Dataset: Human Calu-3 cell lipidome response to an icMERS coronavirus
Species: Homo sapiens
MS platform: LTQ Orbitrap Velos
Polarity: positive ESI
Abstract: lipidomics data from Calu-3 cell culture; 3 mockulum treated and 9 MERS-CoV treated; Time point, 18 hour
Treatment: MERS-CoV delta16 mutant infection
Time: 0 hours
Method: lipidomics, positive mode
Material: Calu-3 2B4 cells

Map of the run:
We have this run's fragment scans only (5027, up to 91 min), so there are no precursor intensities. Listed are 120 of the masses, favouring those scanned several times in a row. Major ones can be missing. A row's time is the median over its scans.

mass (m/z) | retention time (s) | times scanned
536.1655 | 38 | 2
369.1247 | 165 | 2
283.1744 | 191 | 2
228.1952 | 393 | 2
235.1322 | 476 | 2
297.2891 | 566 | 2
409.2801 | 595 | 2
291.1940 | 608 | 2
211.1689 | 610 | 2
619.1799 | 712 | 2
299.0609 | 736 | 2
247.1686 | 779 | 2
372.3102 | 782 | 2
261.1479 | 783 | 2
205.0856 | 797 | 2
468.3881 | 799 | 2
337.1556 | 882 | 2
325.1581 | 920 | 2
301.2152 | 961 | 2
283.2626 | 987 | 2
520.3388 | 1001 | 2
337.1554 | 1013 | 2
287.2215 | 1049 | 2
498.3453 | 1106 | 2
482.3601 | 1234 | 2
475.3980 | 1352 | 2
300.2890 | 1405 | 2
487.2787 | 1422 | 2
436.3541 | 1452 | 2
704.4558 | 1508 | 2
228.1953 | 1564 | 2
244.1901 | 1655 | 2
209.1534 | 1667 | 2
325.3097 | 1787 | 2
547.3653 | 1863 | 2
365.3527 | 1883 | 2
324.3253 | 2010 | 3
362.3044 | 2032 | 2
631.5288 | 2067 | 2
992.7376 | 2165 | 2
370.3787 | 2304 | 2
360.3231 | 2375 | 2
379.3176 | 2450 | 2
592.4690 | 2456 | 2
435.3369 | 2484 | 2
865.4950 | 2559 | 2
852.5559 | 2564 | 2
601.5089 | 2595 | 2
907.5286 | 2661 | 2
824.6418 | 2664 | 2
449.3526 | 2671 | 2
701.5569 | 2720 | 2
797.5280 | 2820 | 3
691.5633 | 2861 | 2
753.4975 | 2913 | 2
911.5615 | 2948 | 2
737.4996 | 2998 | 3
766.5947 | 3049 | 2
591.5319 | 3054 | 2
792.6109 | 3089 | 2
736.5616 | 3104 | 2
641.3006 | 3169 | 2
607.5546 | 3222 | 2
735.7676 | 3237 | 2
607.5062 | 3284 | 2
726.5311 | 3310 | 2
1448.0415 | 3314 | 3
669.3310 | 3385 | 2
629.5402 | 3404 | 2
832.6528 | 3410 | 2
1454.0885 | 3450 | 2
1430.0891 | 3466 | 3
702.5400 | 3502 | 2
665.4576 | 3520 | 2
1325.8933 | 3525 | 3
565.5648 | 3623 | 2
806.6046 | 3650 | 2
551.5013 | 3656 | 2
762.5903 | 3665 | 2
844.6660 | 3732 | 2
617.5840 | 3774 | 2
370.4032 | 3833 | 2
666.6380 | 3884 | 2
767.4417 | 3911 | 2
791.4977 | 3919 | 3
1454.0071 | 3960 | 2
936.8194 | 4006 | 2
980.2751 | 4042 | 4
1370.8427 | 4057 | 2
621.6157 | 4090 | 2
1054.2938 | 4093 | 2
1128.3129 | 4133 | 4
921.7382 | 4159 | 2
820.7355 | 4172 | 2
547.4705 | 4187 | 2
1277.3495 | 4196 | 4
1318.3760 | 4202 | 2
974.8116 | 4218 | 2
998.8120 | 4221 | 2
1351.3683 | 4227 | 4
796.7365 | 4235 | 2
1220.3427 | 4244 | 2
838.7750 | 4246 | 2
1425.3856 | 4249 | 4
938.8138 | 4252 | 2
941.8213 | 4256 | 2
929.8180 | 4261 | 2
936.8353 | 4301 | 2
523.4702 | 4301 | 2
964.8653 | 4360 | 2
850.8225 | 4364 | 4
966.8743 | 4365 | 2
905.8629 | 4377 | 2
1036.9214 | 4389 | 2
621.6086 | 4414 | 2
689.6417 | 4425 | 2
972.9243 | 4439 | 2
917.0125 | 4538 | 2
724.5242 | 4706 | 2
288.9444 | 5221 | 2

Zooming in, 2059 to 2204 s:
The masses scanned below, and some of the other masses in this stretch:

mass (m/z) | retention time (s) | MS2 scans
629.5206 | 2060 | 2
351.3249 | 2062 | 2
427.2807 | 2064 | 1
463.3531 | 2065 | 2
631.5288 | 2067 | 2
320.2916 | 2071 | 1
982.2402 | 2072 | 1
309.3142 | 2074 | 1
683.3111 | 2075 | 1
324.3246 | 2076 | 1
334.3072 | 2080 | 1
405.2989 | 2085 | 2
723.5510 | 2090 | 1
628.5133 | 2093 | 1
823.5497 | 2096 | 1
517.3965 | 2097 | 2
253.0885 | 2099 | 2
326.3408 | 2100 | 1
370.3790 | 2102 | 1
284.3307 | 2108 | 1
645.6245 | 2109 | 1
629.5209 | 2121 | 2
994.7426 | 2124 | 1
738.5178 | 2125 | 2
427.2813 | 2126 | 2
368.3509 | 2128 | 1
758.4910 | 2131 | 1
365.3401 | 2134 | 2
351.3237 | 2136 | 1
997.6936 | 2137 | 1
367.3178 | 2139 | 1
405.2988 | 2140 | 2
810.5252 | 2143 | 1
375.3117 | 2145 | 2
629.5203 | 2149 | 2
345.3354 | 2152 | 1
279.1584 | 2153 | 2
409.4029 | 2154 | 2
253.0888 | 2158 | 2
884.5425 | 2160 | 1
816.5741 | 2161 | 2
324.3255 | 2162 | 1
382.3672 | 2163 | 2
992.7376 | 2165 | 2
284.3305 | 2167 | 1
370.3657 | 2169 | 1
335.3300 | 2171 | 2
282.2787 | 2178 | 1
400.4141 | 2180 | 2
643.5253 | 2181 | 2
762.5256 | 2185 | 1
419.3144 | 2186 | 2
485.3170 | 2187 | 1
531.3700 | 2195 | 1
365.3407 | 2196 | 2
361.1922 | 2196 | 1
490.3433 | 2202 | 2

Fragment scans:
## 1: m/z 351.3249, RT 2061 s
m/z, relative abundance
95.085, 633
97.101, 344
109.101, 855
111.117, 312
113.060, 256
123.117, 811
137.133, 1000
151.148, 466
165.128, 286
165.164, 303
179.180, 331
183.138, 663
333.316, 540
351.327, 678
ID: Ion formula C23H43O2+; adduct and structure open.
Annotated peaks:
m/z 95.085 C7H11+
m/z 97.101 C7H13+
m/z 109.101 C8H13+
m/z 111.117 C8H15+
m/z 113.060 C6H9O2+
m/z 123.117 C9H15+
m/z 137.133 C10H17+
m/z 151.148 C11H19+
m/z 165.128 C11H17O+
m/z 165.164 C12H21+
m/z 179.180 C13H23+
m/z 183.138 C11H19O2+
m/z 333.316 C23H41O+
m/z 351.327 precursor

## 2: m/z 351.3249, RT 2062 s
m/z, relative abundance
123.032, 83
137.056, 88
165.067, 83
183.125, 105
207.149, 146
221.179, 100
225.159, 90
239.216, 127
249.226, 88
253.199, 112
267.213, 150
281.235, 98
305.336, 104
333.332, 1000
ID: Ion formula C23H43O2+; adduct and structure open. This scan alone may not settle the call. Much of the strong signal is not assigned to this ion.

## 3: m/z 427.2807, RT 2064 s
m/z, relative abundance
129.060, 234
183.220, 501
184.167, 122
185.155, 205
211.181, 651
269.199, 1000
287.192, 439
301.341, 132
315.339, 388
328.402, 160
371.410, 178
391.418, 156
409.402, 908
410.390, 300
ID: Tentative composition C25H40NaO4+. This ion alone may not settle the call. Much of the strong signal is not assigned to this ion.

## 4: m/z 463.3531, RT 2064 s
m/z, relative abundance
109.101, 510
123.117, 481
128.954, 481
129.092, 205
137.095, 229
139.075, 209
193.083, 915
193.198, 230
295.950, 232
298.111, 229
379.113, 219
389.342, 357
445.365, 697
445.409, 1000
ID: Tentative composition C27H47N2O4+. This scan alone may not settle the call.

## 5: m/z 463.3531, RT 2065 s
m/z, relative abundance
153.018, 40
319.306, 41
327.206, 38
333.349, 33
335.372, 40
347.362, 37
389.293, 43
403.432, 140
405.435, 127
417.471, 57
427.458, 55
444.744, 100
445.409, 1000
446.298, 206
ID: Tentative composition C27H47N2O4+. This scan alone may not settle the call. Much of the strong signal is not assigned to this ion.

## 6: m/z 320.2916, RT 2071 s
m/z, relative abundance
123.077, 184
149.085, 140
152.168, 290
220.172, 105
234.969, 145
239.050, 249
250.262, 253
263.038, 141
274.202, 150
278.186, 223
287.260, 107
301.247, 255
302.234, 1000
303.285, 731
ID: Tentative composition C19H39NNaO+. This ion alone may not settle the call. Much of the strong signal is not assigned to this ion.

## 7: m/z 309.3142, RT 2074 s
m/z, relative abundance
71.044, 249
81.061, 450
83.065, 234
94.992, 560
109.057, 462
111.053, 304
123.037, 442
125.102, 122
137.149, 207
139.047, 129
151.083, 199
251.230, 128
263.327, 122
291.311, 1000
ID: Ion formula C21H41O+; adduct and structure open. This scan alone may not settle the call. Much of the strong signal is not assigned to this ion.

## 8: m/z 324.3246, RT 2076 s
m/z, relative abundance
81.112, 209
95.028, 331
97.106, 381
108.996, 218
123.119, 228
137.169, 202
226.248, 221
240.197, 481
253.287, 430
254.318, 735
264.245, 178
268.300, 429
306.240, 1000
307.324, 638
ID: Ion formula C21H42NO+; adduct and structure open. This scan alone may not settle the call. Much of the strong signal is not assigned to this ion.

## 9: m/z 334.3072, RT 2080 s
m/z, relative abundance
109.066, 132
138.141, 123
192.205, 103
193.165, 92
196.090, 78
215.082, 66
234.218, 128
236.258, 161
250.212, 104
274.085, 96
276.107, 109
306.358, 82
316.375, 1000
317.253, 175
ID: Tentative composition C20H41NNaO+. This ion alone may not settle the call.

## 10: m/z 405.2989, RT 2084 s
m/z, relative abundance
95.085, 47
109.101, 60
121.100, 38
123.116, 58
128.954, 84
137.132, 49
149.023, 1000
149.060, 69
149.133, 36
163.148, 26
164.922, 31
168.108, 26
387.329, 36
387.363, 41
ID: Tentative composition C25H41O4+.
Annotated peaks:
m/z 95.085 C7H11+
m/z 109.101 C8H13+
m/z 123.116 C9H15+
m/z 137.132 C10H17+
m/z 149.023 C8H5O3+
m/z 149.060 C9H9O2+

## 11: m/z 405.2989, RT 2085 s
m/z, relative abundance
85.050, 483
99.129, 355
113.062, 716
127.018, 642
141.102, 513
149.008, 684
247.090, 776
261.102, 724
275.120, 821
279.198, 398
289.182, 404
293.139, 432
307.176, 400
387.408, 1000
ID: Tentative composition C25H41O4+. This scan alone may not settle the call. Much of the strong signal is not assigned to this ion.

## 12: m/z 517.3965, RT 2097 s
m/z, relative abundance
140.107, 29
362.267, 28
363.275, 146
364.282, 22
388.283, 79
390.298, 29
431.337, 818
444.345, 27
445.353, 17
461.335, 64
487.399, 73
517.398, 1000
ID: Tentative formulas, best first: C29H54N2NaO4+, score 0.18.

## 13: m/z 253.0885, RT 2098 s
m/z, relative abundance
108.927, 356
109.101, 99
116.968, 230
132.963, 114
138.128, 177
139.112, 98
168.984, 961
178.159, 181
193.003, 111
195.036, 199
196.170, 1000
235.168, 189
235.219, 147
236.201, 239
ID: By mass alone: 139.112 C9H15O+, 109.101 C8H13+.

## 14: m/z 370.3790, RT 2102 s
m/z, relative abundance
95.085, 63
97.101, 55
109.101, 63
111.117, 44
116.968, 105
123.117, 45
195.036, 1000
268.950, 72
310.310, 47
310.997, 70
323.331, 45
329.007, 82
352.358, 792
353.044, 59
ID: By mass alone: 109.101 C8H13+, 97.101 C7H13+, 95.085 C7H11+.

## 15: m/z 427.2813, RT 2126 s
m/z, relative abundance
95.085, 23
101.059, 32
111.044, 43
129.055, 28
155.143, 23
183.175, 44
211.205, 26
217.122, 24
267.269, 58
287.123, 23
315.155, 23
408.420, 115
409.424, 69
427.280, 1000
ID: By mass alone: 155.143 C10H19O+, 129.055 C6H9O3+, 111.044 C6H7O2+, 95.085 C7H11+.

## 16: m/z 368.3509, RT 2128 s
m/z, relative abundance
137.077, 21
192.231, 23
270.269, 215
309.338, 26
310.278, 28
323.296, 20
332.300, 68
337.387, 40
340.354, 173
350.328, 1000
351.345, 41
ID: Tentative composition C23H46NO2+. Much of the strong signal is not assigned to this ion.

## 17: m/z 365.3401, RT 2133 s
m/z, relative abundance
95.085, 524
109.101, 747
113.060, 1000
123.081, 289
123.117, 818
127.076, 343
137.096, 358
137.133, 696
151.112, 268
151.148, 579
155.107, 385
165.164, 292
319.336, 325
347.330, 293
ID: Ion formula C24H45O2+; adduct and structure open.
Annotated peaks:
m/z 95.085 C7H11+
m/z 109.101 C8H13+
m/z 113.060 C6H9O2+
m/z 123.081 C8H11O+
m/z 123.117 C9H15+
m/z 127.076 C7H11O2+
m/z 137.096 C9H13O+
m/z 137.133 C10H17+
m/z 151.112 C10H15O+
m/z 151.148 C11H19+
m/z 155.107 C9H15O2+
m/z 165.164 C12H21+
m/z 319.336 C23H43+
m/z 347.330 C24H43O+

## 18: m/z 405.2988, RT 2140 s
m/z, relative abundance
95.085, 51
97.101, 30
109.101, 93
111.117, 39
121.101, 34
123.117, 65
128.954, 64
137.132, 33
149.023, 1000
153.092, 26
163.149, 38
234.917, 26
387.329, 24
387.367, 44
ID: Tentative composition C25H41O4+. Class: Benzene and substituted derivatives.
Annotated peaks:
m/z 95.085 C7H11+
m/z 109.101 C8H13+
m/z 123.117 C9H15+
m/z 149.023 C8H5O3+

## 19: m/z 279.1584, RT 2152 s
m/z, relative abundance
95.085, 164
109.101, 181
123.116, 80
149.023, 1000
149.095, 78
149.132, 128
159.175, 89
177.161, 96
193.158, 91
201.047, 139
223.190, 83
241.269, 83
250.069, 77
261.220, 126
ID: C16H23O4+; most likely C16H22O4 as [M+H]+. No structure assigned.
Annotated peaks:
m/z 95.085 C7H11+
m/z 109.101 C8H13+
m/z 123.116 C9H15+
m/z 149.023 C8H5O3+
m/z 149.132 C11H17+
m/z 193.158 C13H21O+
Structure candidates for C16H22O4 [M+H]+, most likely first:
Dibutyl phthalate, CCCCOC(=O)c1ccccc1C(=O)OCCCC: 0.13
Diisobutyl phthalate, CC(C)COC(=O)c1ccccc1C(=O)OCC(C)C: 0.04
none of these: 0.83

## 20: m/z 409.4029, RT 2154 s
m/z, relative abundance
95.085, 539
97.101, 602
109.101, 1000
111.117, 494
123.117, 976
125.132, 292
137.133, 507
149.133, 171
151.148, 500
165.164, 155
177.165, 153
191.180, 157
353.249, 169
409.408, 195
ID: C27H53O2+; most likely C27H52O2 as [M+H]+. No structure assigned.
Annotated peaks:
m/z 95.085 C7H11+
m/z 97.101 C7H13+
m/z 109.101 C8H13+
m/z 111.117 C8H15+
m/z 123.117 C9H15+
m/z 125.132 C9H17+
m/z 137.133 C10H17+
m/z 149.133 C11H17+
m/z 151.148 C11H19+
m/z 165.164 C12H21+
m/z 191.180 C14H23+
m/z 409.408 precursor

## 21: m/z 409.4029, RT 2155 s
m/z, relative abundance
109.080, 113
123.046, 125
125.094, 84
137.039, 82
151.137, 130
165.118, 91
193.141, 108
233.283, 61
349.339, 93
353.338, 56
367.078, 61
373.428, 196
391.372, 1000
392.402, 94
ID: Ion formula C27H53O2+; adduct and structure open. This scan alone may not settle the call. Much of the strong signal is not assigned to this ion.

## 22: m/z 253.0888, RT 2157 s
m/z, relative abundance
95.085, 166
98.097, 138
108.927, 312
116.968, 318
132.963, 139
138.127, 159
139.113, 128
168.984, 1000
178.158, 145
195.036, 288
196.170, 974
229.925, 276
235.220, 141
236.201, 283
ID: By mass alone: 95.085 C7H11+.

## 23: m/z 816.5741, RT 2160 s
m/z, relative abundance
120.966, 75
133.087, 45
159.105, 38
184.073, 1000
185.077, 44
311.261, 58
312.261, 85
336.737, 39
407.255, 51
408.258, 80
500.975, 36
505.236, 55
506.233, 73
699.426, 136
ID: Tentatively the lipid PC 36:3;O2 (C44H82NO10P, [M+H]+).
Annotated peaks:
m/z 184.073 C5H15NO4P+
m/z 407.255 C20H40O6P+

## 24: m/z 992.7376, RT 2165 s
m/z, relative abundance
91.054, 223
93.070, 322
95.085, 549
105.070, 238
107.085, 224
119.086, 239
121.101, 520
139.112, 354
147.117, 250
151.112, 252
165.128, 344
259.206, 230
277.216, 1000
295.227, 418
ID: Tentative composition C57H102NO12+.
Annotated peaks:
m/z 91.054 C7H7+
m/z 93.070 C7H9+
m/z 95.085 C7H11+
m/z 105.070 C8H9+
m/z 107.085 C8H11+
m/z 119.086 C9H11+
m/z 121.101 C9H13+
m/z 139.112 C9H15O+
m/z 147.117 C11H15+
m/z 151.112 C10H15O+
m/z 165.128 C11H17O+
m/z 259.206 C18H27O+
m/z 277.216 C18H29O2+
m/z 295.227 C18H31O3+

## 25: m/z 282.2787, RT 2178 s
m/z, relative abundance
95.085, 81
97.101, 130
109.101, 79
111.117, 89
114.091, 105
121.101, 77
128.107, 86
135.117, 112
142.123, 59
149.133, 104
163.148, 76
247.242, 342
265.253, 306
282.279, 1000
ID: FA 18:1 amide, C18H35NO, [M+H]+ (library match).
Annotated peaks:
m/z 95.085 C7H11+
m/z 97.101 C7H13+
m/z 109.101 C8H13+
m/z 111.117 C8H15+
m/z 114.091 C6H12NO+
m/z 121.101 C9H13+
m/z 128.107 C7H14NO+
m/z 135.117 C10H15+
m/z 142.123 C8H16NO+
m/z 149.133 C11H17+
m/z 247.242 C18H31+
m/z 265.253 C18H33O+
m/z 282.279 precursor

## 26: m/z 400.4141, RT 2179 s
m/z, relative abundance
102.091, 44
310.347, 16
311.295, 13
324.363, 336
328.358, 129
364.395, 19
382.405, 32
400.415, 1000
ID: Tentative composition C25H54NO2+.
Annotated peaks:
m/z 102.091 C5H12NO+
m/z 310.347 C21H44N+
m/z 324.363 C22H46N+
m/z 328.358 C21H46NO+
m/z 364.395 C25H50N+
m/z 382.405 C25H52NO+
m/z 400.415 precursor

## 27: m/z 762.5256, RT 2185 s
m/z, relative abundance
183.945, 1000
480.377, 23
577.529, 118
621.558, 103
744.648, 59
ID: Tentative composition C40H77NO10P+. Much of the strong signal is not assigned to this ion.

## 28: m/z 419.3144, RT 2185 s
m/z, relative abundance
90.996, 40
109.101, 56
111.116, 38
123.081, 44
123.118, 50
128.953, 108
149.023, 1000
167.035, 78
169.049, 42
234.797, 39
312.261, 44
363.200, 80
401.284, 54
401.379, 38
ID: Ion formula C26H43O4+; adduct and structure open. Class: Benzene and substituted derivatives.
Annotated peaks:
m/z 109.101 C8H13+
m/z 123.081 C8H11O+
m/z 123.118 C9H15+
m/z 149.023 C8H5O3+
m/z 167.035 C8H7O4+
m/z 169.049 C8H9O4+
Structure candidates for C26H42O4 [M+H]+, most likely first:
Diisononyl phthalate, CC(C)CCCCCCOC(=O)c1ccccc1C(=O)OCCCCCCC(C)C: 0.09
Octyl decyl phthalate, CCCCCCCCCCOC(=O)c1ccccc1C(=O)OCCCCCCCC: 0.06
Dinonyl phthalate, CCCCCCCCCOC(=O)c1ccccc1C(=O)OCCCCCCCCC: 0.06
none of these: 0.79

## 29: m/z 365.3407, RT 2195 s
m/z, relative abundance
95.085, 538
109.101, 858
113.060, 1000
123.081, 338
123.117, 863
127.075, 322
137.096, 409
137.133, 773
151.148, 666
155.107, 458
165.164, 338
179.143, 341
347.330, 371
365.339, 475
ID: Ion formula C24H45O2+; adduct and structure open.
Annotated peaks:
m/z 95.085 C7H11+
m/z 109.101 C8H13+
m/z 113.060 C6H9O2+
m/z 123.081 C8H11O+
m/z 123.117 C9H15+
m/z 127.075 C7H11O2+
m/z 137.096 C9H13O+
m/z 137.133 C10H17+
m/z 151.148 C11H19+
m/z 155.107 C9H15O2+
m/z 165.164 C12H21+
m/z 179.143 C12H19O+
m/z 347.330 C24H43O+
m/z 365.339 precursor

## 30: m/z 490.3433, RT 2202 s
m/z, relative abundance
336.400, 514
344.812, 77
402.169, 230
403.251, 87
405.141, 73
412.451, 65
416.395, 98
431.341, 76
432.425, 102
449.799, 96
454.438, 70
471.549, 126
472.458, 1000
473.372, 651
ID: Tentative composition C29H49NO3P+. This ion alone may not settle the call. Much of the strong signal is not assigned to this ion.

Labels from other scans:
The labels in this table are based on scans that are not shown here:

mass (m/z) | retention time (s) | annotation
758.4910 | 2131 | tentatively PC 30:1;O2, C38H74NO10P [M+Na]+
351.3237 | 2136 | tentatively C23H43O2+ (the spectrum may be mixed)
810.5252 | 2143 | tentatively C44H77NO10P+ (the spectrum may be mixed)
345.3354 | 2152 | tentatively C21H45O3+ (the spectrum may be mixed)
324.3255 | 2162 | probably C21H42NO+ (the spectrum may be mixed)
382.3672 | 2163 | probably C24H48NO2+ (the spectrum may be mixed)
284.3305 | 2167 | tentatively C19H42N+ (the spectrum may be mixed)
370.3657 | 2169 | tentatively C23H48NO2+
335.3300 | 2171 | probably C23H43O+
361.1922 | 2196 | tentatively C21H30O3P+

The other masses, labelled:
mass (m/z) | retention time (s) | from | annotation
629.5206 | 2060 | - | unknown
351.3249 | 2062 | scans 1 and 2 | C23H43O2+
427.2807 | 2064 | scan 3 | tentatively C25H40NaO4+ (the spectrum may be mixed)
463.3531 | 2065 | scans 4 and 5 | tentatively C27H47N2O4+
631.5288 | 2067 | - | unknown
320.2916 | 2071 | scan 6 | tentatively C19H39NNaO+ (the spectrum may be mixed)
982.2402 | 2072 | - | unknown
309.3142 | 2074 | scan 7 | probably C21H41O+ (the spectrum may be mixed)
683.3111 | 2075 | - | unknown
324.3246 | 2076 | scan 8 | probably C21H42NO+ (the spectrum may be mixed)
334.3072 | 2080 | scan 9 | tentatively C20H41NNaO+
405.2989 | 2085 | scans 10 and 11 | tentatively C25H41O4+
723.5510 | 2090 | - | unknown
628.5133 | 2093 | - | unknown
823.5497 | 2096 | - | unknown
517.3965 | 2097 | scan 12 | unknown
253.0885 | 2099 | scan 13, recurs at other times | unknown (perhaps background, or a peak's tail)
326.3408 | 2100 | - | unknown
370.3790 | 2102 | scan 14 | unknown
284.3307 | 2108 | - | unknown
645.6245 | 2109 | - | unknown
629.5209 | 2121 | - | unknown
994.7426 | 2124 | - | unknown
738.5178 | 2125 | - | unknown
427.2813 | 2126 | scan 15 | unknown
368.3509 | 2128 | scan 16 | tentatively C23H46NO2+ (the spectrum may be mixed)
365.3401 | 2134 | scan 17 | C24H45O2+
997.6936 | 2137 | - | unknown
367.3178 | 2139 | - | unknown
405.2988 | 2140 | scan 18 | tentatively C25H41O4+
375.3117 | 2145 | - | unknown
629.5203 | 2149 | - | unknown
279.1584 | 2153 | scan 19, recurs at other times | probably C16H22O4 [M+H]+ (perhaps background, or a peak's tail)
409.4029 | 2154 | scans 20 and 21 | probably C27H52O2 [M+H]+
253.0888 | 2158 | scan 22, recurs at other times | unknown (perhaps background, or a peak's tail)
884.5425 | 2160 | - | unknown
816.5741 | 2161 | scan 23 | tentatively PC 36:3;O2, C44H82NO10P [M+H]+
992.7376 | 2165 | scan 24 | tentatively C57H102NO12+
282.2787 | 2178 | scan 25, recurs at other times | putatively FA 18:1 amide, C18H35NO [M+H]+, usually a lab contaminant (perhaps background, or a peak's tail)
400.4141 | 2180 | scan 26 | tentatively C25H54NO2+
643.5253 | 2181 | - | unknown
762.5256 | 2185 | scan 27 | tentatively C40H77NO10P+ (the spectrum may be mixed)
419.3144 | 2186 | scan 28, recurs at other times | C26H43O4+ (perhaps background, or a peak's tail)
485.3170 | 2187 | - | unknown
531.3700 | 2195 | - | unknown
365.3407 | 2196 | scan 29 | C24H45O2+
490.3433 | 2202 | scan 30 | tentatively C29H49NO3P+ (the spectrum may be mixed)